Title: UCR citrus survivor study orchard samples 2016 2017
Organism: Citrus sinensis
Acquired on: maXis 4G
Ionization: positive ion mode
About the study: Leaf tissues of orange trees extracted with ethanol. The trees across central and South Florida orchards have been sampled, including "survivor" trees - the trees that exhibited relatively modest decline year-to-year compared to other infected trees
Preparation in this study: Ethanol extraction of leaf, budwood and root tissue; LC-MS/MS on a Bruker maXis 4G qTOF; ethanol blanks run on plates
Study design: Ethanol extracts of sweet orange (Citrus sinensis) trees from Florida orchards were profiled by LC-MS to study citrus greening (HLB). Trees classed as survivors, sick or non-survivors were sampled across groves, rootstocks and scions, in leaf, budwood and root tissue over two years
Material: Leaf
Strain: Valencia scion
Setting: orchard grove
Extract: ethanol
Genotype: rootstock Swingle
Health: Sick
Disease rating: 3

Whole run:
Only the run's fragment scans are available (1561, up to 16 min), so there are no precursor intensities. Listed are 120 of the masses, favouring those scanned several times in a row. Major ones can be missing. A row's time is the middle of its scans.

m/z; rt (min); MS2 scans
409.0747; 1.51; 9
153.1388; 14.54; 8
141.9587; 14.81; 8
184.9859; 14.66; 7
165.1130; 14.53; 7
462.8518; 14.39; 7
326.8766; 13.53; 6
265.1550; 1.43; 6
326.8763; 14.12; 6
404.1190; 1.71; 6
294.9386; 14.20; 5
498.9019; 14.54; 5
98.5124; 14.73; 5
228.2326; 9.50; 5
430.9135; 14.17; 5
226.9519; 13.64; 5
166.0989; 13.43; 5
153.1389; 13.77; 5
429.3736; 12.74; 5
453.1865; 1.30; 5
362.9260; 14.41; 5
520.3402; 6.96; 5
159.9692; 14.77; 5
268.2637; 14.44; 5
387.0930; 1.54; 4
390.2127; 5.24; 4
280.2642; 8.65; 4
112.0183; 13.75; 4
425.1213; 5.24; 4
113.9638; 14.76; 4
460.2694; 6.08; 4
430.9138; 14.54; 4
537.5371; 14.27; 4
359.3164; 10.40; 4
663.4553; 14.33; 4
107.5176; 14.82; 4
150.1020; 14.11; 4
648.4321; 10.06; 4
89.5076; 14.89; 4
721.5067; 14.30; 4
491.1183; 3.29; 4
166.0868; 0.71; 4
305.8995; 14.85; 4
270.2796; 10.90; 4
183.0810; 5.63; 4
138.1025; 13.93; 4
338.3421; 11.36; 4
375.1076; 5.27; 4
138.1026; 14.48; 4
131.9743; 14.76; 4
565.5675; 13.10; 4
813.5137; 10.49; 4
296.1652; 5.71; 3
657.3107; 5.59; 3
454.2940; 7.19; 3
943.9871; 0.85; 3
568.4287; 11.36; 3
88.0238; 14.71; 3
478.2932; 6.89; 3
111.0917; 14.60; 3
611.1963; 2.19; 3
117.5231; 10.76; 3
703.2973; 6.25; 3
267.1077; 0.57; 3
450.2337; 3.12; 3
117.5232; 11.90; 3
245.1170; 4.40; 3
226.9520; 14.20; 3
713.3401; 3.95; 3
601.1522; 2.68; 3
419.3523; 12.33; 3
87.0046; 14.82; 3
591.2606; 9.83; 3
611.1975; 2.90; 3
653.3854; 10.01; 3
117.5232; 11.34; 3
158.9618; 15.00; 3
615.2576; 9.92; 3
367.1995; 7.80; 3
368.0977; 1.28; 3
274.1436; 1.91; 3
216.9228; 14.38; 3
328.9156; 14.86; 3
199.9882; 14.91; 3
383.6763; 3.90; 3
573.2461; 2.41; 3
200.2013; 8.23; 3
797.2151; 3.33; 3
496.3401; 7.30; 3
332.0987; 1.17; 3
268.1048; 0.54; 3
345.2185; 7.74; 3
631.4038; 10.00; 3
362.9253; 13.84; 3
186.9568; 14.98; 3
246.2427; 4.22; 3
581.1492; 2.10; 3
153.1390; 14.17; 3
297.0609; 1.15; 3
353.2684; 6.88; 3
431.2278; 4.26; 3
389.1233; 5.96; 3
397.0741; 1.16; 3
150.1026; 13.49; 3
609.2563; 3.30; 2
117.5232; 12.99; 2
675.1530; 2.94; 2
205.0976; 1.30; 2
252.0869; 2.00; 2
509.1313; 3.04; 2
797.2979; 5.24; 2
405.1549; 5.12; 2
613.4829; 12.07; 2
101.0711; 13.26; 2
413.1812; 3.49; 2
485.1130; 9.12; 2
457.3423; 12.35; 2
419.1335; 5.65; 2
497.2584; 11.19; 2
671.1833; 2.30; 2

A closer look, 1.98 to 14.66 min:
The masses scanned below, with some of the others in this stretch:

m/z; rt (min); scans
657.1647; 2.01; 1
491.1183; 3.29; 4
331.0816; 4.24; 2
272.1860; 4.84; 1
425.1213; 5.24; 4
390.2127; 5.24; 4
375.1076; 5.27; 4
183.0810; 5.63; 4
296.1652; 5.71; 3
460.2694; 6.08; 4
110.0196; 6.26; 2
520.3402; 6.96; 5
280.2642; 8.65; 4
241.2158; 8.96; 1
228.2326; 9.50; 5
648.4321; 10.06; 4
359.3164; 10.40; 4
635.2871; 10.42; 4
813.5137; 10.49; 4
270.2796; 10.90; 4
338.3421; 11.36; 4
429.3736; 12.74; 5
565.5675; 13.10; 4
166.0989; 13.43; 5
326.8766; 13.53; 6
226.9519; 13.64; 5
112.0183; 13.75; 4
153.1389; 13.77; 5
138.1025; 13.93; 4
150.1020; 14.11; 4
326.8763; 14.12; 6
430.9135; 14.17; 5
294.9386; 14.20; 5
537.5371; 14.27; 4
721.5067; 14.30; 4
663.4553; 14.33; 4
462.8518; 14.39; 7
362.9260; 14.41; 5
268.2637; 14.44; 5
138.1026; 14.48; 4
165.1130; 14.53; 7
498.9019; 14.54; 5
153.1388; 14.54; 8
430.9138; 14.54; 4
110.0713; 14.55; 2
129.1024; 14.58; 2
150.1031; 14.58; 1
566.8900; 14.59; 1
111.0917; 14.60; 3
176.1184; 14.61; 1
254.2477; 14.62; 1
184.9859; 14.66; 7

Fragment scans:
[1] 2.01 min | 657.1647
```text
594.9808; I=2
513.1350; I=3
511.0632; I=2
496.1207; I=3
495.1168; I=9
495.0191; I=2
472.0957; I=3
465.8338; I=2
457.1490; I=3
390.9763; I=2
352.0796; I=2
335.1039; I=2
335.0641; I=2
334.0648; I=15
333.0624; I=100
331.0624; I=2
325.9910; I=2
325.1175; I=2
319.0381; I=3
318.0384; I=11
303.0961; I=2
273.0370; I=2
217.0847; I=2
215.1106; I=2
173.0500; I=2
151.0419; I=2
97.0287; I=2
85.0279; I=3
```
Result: [M+H]+ of C28H32O18; a weak lead is COc1c(OC2OC(CO)C(O)C(O)C2O)cc2oc(-c3ccc(O)c(O)c3)c(OC3OC(CO)C(O)C(O)C3O)c(=O)c2c1O or something close to it. Confidence 0.52. Likely class: Flavonoids.
Assigned peaks:
m/z 333.0624 C16H13O8+
m/z 318.0384 C15H10O8+•

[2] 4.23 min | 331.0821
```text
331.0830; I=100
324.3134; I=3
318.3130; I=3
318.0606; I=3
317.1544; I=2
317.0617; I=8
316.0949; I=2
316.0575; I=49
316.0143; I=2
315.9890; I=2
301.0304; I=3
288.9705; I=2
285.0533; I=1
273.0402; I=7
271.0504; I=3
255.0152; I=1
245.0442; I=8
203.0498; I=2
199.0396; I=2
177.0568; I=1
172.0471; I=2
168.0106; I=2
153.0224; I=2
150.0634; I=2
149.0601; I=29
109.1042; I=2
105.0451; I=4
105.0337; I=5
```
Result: Composition C17H15O7+; not identified further. Confidence 0.98. Likely class: Flavonoids.
Assigned peaks:
m/z 331.0830 C17H15O7+ (precursor)
m/z 316.0575 C16H12O7+•
m/z 273.0402 C14H9O6+ loss of C3H6O
m/z 245.0442 C13H9O5+ loss of C4H6O2
m/z 149.0601 C9H9O2+
m/z 105.0337 C7H5O+

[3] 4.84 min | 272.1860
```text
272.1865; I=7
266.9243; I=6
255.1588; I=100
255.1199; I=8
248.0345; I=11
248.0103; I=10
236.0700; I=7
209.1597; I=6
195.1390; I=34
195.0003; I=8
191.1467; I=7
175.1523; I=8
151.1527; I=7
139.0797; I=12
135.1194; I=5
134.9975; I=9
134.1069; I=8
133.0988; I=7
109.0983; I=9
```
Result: Composition C14H26NO4+; not identified further. Confidence 0.95.
Assigned peaks:
m/z 272.1865 C14H26NO4+ (precursor)
m/z 255.1588 C14H23O4+ loss of NH3
m/z 195.1390 C12H19O2+ loss of C2H7NO2

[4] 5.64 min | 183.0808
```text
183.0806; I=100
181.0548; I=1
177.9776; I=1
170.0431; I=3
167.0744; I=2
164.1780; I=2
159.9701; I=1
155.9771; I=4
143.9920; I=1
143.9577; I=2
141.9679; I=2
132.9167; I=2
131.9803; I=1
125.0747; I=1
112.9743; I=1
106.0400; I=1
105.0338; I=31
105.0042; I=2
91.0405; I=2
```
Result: Likely formula C13H10O ([M+H]+, ion C13H11O+). Confidence 0.95.
Possible structures for C13H10O [M+H]+ (probability):
Benzophenone, O=C(c1ccccc1)c1ccccc1: 0.43
Atractylodin, CC=CC#CC#CC=Cc1ccco1: 0.05
Carlina oxide, C(#Cc1ccco1)Cc1ccccc1: 0.03
none of these: 0.49
Assigned peaks:
m/z 183.0806 C13H11O+ (precursor)
m/z 105.0338 C7H5O+ loss of C6H6

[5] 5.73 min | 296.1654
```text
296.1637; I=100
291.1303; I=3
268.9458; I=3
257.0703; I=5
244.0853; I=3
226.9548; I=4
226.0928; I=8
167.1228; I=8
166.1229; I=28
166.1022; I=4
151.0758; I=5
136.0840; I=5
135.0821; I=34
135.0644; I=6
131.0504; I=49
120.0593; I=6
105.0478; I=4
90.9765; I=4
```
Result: Likely formula C19H21NO2 ([M+H]+, ion C19H22NO2+). A better scan would help confirm this. Confidence 0.86.
Possible structures for C19H21NO2 [M+H]+ (probability):
Herclavine, COc1ccc(CCN(C)C(=O)C=Cc2ccccc2)cc1: 0.39
COc1ccc(C(C)N(C)C(=O)C=Cc2ccccc2)cc1: 0.05
none of these: 0.56
Assigned peaks:
m/z 296.1637 C19H22NO2+ (precursor)
m/z 166.1229 C10H16NO+
m/z 151.0758 C9H11O2+
m/z 131.0504 C9H7O+

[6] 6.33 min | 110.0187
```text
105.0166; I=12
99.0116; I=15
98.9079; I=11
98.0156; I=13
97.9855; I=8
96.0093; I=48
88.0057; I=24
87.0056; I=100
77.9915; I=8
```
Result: Likely inorganic or metal-containing ion. Confidence 0.81.

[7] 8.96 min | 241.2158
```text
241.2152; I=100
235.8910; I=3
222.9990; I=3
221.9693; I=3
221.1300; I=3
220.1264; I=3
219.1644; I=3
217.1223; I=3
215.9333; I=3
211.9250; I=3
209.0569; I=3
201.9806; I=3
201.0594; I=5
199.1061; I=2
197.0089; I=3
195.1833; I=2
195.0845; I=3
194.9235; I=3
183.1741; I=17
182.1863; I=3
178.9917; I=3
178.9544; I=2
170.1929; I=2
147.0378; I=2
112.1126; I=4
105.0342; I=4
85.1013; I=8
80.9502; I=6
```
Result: Low-mass fragments fit 85.1013 C6H13+. Formula: undetermined. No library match.

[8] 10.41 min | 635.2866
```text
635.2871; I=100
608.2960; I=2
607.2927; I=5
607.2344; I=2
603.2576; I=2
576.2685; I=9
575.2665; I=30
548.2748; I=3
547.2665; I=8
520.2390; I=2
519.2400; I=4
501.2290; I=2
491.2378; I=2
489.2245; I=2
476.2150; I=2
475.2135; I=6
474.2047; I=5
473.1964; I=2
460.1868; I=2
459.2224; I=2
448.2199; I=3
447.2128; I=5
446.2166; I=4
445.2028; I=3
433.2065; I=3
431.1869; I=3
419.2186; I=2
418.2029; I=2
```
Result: Likely formula C37H38N4O6 ([M+H]+, ion C37H39N4O6+). Confidence 0.91. Likely class: Tetrapyrroles and derivatives.
Assigned peaks:
m/z 635.2871 C37H39N4O6+ (precursor)
m/z 607.2927 C36H39N4O5+ loss of CO
m/z 575.2665 C35H35N4O4+ loss of C2H4O2
m/z 520.2390 C36H30N3O+
m/z 519.2400 C32H31N4O3+
m/z 460.1868 C26H26N3O5+
m/z 447.2128 C35H27+
m/z 446.2166 C22H30N4O6+•
m/z 419.2186 C22H31N2O6+
m/z 418.2029 C26H28NO4+

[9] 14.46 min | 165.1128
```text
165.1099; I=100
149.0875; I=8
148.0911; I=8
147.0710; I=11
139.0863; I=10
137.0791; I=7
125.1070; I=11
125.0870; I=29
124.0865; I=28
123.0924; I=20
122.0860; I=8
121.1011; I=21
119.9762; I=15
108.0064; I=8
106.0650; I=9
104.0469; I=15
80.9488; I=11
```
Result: Low-mass fragments fit 123.0924 C7H11N2+, 106.0650 C7H8N+. Formula: undetermined. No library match.

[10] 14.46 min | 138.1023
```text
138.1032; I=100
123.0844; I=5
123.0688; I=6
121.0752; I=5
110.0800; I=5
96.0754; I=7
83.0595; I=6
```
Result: Ion formula probably C7H12N3+. A better scan would help confirm this.

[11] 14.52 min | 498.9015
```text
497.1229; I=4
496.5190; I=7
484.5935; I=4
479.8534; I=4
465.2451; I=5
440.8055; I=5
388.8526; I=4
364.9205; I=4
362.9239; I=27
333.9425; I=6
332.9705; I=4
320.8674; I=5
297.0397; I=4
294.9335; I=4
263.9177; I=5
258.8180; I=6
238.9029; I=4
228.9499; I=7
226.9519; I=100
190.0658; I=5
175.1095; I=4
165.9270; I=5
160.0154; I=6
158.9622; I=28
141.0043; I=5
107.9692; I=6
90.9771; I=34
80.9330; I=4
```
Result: Likely salt cluster ion. Confidence 0.80.

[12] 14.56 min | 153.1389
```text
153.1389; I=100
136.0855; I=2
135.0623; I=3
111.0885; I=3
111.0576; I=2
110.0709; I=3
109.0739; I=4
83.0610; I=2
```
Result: Ion formula probably C9H17N2+.

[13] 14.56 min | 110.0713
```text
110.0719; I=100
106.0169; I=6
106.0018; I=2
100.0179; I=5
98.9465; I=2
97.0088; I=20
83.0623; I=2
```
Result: Likely formula C5H7N3 ([M+H]+, ion C5H8N3+).

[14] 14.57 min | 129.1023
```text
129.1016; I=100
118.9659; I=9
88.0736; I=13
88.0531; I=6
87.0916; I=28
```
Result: Ion formula probably C6H13N2O+. Confidence 0.89.
Assigned peaks:
m/z 129.1016 C6H13N2O+ (precursor)
m/z 87.0916 C4H11N2+ loss of C2H2O

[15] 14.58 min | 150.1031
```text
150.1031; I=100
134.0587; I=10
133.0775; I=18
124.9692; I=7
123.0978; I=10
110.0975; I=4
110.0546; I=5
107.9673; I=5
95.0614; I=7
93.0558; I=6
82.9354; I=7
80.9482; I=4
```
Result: Composition C8H12N3+; not identified further. A better scan would help confirm this.

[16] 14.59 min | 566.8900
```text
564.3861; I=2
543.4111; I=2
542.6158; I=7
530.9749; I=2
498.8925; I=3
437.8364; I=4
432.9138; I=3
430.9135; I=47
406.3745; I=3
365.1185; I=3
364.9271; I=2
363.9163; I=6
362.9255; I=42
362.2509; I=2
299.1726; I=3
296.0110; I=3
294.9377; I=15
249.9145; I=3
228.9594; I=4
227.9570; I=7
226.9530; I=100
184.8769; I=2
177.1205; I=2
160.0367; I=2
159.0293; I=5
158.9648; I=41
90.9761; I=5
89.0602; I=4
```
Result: Likely salt cluster ion. Confidence 0.80.

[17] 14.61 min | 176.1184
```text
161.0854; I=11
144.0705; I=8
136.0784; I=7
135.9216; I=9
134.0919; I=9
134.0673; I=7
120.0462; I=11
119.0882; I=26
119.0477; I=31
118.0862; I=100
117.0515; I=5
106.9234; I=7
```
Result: Ion formula probably C10H14N3+. A better scan would help confirm this. Much of the strong signal is not assigned to this ion.

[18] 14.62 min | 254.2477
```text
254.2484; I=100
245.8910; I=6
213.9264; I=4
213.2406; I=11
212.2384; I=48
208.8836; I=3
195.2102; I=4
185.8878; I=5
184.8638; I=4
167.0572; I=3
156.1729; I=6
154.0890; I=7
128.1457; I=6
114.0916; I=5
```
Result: Likely formula C16H31NO ([M+H]+, ion C16H32NO+). Confidence 0.72.
Assigned peaks:
m/z 254.2484 C16H32NO+ (precursor)
m/z 212.2384 C14H30N+ loss of C2H2O
m/z 114.0916 C6H12NO+

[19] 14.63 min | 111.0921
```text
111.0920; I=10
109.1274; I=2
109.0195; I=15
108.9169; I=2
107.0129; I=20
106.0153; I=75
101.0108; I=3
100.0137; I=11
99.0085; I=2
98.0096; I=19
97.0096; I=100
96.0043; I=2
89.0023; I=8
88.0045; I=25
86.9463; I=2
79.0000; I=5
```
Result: Ion formula probably C6H11N2+. A better scan would help confirm this. Much of the strong signal is not assigned to this ion.

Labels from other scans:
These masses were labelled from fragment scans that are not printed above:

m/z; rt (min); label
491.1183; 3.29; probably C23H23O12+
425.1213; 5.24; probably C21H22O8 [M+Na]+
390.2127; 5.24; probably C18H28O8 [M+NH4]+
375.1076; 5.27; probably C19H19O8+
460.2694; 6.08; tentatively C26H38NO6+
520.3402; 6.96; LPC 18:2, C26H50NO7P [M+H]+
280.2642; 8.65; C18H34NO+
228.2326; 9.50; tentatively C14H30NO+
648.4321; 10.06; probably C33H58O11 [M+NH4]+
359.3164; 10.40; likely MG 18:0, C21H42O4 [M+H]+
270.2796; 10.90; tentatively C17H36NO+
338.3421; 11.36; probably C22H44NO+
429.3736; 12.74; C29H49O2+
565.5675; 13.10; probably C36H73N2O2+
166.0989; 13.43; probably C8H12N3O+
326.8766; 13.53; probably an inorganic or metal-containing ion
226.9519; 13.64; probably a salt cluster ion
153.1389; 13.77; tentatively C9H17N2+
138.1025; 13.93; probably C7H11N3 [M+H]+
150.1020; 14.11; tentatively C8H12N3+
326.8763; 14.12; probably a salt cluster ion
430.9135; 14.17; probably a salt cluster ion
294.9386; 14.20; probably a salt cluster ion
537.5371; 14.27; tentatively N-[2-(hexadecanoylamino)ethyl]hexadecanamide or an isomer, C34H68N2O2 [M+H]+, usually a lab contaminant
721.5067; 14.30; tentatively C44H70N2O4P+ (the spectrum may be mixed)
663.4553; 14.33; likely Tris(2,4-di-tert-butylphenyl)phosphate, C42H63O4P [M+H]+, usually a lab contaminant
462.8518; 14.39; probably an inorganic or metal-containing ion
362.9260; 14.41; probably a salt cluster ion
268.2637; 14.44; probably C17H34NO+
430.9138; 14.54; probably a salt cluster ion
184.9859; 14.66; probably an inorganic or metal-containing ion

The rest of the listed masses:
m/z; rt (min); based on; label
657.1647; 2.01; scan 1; tentatively COc1c(OC2OC(CO)C(O)C(O)C2O)cc2oc(-c3ccc(O)c(O)c3)c(OC3OC(CO)C(O)C(O)C3O)c(=O)c2c1O or an isomer, C28H32O18 [M+H]+
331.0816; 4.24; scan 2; C17H15O7+
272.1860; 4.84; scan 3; C14H26NO4+
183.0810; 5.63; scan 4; probably C13H10O [M+H]+
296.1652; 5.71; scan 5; probably C19H21NO2 [M+H]+
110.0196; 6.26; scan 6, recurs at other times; probably an inorganic or metal-containing ion (perhaps background, or a peak's tail)
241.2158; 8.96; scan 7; unassigned
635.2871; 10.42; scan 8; probably C37H38N4O6 [M+H]+
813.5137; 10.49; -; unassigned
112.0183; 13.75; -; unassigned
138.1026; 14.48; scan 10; tentatively C7H12N3+
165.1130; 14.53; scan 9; unassigned
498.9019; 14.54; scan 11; probably a salt cluster ion
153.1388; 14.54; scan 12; tentatively C9H17N2+
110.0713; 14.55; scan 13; probably C5H7N3 [M+H]+
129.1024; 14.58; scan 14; tentatively C6H13N2O+
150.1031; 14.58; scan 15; probably C8H12N3+
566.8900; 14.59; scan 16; probably a salt cluster ion
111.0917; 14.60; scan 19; tentatively C6H11N2+ (the spectrum may be mixed)
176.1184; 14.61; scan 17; tentatively C10H14N3+ (the spectrum may be mixed)
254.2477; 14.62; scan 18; probably C16H31NO [M+H]+